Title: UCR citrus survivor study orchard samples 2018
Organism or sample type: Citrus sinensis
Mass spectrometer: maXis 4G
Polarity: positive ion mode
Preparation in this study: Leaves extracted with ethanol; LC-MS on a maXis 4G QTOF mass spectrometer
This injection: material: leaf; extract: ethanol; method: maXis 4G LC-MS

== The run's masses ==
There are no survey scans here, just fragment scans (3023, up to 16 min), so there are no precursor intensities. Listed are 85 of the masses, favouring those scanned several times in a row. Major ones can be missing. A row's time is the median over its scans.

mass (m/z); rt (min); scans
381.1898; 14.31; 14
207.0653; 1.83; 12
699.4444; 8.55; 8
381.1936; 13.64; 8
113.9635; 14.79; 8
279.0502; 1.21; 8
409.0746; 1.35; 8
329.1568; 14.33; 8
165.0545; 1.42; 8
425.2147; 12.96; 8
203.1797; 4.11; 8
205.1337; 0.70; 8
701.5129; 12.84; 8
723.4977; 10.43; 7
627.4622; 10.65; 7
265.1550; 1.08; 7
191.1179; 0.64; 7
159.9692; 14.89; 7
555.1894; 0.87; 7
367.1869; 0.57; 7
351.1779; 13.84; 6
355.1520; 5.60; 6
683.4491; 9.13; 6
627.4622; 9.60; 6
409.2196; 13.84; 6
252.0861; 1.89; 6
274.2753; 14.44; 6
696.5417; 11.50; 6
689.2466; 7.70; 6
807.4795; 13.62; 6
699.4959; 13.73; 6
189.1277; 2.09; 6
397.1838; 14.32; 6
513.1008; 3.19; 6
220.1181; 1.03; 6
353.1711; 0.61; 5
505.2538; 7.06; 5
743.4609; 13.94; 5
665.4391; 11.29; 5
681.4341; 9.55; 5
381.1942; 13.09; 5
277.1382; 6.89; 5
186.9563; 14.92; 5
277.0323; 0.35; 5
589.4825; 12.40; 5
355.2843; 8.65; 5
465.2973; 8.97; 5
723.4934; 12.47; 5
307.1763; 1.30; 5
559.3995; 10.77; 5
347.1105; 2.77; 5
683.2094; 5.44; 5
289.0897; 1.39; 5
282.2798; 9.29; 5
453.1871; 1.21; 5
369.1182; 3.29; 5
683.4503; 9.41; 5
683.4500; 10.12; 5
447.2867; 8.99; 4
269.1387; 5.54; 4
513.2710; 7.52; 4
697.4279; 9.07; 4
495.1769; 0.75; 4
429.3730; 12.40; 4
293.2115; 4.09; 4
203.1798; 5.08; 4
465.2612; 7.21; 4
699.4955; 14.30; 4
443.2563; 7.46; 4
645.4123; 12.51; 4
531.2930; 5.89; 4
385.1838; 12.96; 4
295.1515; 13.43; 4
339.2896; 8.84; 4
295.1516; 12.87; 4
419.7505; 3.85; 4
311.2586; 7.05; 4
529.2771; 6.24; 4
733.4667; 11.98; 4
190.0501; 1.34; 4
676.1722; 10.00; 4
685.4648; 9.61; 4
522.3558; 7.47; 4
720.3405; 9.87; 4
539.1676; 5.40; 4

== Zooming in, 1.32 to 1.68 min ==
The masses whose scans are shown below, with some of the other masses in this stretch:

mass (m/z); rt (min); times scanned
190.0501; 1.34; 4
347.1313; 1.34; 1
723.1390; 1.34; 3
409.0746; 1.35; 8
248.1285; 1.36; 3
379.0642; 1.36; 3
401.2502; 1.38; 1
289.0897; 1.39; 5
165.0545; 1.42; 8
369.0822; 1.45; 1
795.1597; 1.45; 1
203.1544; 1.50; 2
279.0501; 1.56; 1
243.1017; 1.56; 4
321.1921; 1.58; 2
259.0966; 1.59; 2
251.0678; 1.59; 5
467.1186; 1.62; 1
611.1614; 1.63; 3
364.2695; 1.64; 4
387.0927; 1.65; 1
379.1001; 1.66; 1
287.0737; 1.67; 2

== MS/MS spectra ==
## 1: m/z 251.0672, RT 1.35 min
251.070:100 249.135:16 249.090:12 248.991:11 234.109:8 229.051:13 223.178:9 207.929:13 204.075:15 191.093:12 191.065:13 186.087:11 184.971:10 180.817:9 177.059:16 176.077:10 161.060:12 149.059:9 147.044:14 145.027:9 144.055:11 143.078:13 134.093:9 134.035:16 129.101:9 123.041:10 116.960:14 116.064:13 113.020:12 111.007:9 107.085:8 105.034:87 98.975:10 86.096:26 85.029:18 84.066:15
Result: Small ions: 144.055 C8H6N3+, 111.007 C5H3O3+. No formula scored well. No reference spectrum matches.

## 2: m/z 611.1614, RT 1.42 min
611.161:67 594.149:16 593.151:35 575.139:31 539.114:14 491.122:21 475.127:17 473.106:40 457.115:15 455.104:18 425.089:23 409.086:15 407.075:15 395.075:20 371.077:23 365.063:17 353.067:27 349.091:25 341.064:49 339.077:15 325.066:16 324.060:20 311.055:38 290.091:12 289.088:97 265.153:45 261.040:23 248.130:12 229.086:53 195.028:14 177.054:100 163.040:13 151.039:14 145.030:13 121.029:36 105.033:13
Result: Ion formula C27H31O16+; adduct and structure open.

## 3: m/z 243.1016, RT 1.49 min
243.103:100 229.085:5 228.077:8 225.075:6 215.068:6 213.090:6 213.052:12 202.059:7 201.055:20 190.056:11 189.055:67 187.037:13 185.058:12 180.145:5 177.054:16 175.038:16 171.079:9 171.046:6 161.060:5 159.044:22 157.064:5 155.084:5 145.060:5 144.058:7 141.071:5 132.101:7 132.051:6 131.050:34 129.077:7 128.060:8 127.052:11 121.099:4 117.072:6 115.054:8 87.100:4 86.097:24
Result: Neutral losses: C3H6 to 201.055, C5H8 to 175.038. Small ions: 115.054 C9H7+, 86.097 C5H12N+. Often a marker: 86.097 (leucine or isoleucine immonium); isomers are possible. No formula scored well. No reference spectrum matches.

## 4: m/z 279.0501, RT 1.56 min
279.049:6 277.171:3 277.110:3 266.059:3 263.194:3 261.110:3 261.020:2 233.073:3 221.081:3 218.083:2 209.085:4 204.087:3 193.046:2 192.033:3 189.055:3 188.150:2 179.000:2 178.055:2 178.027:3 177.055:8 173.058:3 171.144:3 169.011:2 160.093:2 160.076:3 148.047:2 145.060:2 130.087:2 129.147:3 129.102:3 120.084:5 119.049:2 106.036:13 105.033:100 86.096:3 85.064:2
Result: Best ion formula, uncertain: C13H11O7+. (p = 0.83).
Peak assignments:
- 279.049: C13H11O7+ precursor
- 177.055: C10H9O3+
- 105.033: C7H5O+

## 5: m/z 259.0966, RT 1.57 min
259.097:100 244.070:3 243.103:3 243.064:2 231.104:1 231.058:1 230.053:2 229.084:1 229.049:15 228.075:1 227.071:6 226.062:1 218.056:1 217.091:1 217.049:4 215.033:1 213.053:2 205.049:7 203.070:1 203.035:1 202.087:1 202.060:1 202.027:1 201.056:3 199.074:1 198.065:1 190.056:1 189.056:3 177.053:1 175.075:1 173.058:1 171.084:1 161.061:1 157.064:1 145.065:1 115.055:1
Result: Best ion formula, uncertain: C15H15O4+. May be an in-source fragment. (p = 0.65).
Peak assignments:
- 259.097: C15H15O4+ precursor
- 243.064: C14H11O4+ (CH4 lost)
- 229.049: C13H9O4+ (C2H6 lost)
- 227.071: C14H11O3+ (CH4O lost)
- 217.049: C12H9O4+ (C3H6 lost)
- 205.049: C11H9O4+ (C4H6 lost)
- 203.070: C12H11O3+ (C3H4O lost)
- 175.075: C11H11O2+ (C4H4O2 lost)
- 157.064: C11H9O+

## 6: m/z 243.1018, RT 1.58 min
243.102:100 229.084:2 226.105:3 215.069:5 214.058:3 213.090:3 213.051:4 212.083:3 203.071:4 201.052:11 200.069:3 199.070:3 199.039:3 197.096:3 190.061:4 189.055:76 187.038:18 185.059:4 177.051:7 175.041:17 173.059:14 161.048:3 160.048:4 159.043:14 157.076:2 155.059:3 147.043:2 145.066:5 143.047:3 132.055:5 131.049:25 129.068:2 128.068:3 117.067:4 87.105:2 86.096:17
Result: Neutral losses: C4H8 to 187.038. Small ions: 86.096 C5H12N+. Often a marker: 86.096 (leucine or isoleucine immonium); isomers are possible. No formula scored well. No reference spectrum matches.

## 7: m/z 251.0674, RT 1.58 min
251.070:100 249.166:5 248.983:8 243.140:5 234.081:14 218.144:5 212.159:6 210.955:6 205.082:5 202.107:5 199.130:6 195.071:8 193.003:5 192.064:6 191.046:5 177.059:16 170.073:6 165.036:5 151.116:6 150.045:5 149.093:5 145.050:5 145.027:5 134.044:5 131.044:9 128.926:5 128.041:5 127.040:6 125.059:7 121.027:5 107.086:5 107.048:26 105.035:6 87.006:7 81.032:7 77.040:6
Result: Neutral losses: C2H4O2 to 191.046. Small ions: 145.050 C6H9O4+, 127.040 C6H7O3+, 107.086 C8H11+. No formula scored well. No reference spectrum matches.

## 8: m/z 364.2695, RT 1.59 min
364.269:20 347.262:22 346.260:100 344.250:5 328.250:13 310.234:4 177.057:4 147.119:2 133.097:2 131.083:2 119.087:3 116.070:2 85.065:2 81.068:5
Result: Ion C18H38NO6+, likely [M+H]+ of C18H37NO6; structure open. A better scan would help confirm this. (p = 0.72).
Peak assignments:
- 364.269: C18H38NO6+ precursor
- 346.260: C18H36NO5+ (H2O lost)

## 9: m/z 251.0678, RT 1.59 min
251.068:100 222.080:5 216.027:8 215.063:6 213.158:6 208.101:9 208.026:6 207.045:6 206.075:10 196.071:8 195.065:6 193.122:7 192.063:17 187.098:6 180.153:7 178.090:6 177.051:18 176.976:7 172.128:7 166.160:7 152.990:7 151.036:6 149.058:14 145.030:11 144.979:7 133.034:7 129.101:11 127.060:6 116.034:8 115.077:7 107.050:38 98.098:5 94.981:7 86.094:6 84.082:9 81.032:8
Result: Small ions: 116.034 C4H6NO3+, 107.050 C7H7O+. No formula scored well. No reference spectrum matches.

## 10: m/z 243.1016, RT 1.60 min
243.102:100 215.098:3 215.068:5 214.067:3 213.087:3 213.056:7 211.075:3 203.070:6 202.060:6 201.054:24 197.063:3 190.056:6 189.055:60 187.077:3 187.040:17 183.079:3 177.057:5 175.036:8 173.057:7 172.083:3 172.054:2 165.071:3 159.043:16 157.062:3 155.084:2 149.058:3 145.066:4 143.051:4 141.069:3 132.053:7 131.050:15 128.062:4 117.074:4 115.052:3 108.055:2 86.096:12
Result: Neutral losses: C3H6 to 201.054, C4H8 to 187.040. Small ions: 86.096 C5H12N+. Often a marker: 86.096 (leucine or isoleucine immonium); isomers are possible. No formula scored well. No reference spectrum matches.

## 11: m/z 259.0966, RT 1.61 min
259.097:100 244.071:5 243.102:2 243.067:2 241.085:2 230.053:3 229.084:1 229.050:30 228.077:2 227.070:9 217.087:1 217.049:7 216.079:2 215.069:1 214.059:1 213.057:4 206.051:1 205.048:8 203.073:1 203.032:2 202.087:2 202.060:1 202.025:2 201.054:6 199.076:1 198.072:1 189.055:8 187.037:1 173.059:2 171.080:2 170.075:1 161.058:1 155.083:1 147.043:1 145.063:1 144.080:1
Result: Ion C15H15O4+, likely [M+H]+ of C15H14O4; structure open. (p = 0.90).
Possible structures for C15H14O4 [M+H]+ (probability):
- Xanthoxyletin, COc1c2c(cc3oc(=O)ccc13)OC(C)(C)C=C2 0.24
- 5-Methoxyseselin, COc1cc2c(c3oc(=O)ccc13)C=CC(C)(C)O2 0.07
- not listed 0.69
Peak assignments:
- 259.097: C15H15O4+ precursor
- 229.050: C13H9O4+ (C2H6 lost)
- 227.070: C14H11O3+ (CH4O lost)
- 217.049: C12H9O4+ (C3H6 lost)
- 201.054: C12H9O3+ (C3H6O lost)
- 189.055: C11H9O3+ (C4H6O lost)
- 173.059: C11H9O2+ (C4H6O2 lost)
- 171.080: C12H11O+ (C3H4O3 lost)

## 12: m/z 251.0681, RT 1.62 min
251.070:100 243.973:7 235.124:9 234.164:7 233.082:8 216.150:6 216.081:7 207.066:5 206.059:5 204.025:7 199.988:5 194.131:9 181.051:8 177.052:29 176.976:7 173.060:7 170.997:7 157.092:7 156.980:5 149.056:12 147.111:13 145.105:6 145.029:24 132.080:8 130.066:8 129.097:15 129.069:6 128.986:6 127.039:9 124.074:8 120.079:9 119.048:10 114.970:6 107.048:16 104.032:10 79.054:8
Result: Small ions: 132.080 C9H10N+, 127.039 C6H7O3+, 79.054 C6H7+. No formula scored well. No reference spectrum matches.

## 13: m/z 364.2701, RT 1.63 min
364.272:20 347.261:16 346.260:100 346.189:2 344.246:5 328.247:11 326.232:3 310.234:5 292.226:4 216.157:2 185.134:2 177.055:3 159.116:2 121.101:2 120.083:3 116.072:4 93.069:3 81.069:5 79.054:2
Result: Ion C18H38NO6+, likely [M+H]+ of C18H37NO6; structure open.

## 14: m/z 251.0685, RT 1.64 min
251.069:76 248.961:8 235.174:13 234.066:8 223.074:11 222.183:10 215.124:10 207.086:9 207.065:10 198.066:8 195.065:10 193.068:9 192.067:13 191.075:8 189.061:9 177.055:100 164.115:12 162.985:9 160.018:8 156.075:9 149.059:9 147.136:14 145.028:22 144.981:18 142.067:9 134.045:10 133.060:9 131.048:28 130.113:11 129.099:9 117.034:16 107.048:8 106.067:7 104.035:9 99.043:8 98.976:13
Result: Best ion formula, uncertain: C14H12NaO3+. A better scan would help confirm this. (p = 0.63).
Possible structures for C14H12O3 [M+Na]+ (probability):
- Benzilic acid, O=C(O)C(O)(c1ccccc1)c1ccccc1 0.26
- 2-(4-phenylphenoxy)acetic acid, O=C(O)COc1ccc(-c2ccccc2)cc1 0.04
- not listed 0.70
Peak assignments:
- 251.069: C14H12NaO3+ precursor
- 177.055: C10H9O3+ (C4H3Na lost)
- 149.059: C9H9O2+
- 145.028: C9H5O2+
- 131.048: C9H7O+
- 117.034: C8H5O+
- 107.048: C7H7O+

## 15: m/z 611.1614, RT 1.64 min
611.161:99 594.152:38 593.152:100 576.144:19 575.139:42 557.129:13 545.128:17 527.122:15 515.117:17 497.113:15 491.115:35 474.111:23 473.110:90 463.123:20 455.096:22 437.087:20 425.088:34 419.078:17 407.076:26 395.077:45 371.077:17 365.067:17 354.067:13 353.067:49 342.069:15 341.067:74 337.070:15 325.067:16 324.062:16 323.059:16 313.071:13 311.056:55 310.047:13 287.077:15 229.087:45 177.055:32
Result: Ion formula C27H31O16+; adduct and structure open.

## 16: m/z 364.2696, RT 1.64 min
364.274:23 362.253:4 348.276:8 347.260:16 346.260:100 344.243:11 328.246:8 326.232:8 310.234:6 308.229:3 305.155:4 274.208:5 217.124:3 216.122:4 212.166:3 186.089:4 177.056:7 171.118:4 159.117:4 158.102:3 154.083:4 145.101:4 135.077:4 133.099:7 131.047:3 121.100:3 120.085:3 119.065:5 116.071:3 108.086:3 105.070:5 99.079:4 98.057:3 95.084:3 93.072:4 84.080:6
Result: Best ion formula, uncertain: C18H38NO6+.

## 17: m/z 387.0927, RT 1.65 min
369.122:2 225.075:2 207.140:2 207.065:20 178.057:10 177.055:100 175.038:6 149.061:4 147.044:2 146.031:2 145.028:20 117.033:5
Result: Ion C16H19O11+, likely [M+H]+ of C16H18O11; structure open. (p = 0.96).
Peak assignments:
- 207.065: C11H11O4+
- 177.055: C10H9O3+
- 175.038: C10H7O3+
- 145.028: C9H5O2+
- 117.033: C8H5O+

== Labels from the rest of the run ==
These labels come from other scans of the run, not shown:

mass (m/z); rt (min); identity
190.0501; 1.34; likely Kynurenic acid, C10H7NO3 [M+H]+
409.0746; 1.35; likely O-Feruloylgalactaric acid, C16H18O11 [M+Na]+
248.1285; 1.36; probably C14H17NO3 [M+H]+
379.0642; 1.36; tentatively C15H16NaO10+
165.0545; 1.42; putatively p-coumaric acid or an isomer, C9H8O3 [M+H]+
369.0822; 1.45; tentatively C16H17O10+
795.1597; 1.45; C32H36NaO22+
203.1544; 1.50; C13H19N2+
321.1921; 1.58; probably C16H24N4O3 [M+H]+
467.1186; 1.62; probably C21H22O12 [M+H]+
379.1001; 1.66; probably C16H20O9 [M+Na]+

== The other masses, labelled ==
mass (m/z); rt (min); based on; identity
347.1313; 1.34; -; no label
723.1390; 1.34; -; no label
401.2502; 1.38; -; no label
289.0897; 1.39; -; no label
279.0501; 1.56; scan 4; tentatively C13H11O7+
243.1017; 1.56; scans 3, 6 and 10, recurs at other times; no label (perhaps background, or a peak's tail)
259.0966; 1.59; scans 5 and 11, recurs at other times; probably C15H14O4 [M+H]+ (perhaps background, or a peak's tail)
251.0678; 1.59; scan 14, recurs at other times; tentatively C14H12NaO3+ (perhaps background, or a peak's tail)
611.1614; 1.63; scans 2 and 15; probably C27H31O16+
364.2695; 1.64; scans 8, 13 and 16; probably C18H37NO6 [M+H]+
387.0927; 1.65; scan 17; probably C16H18O11 [M+H]+
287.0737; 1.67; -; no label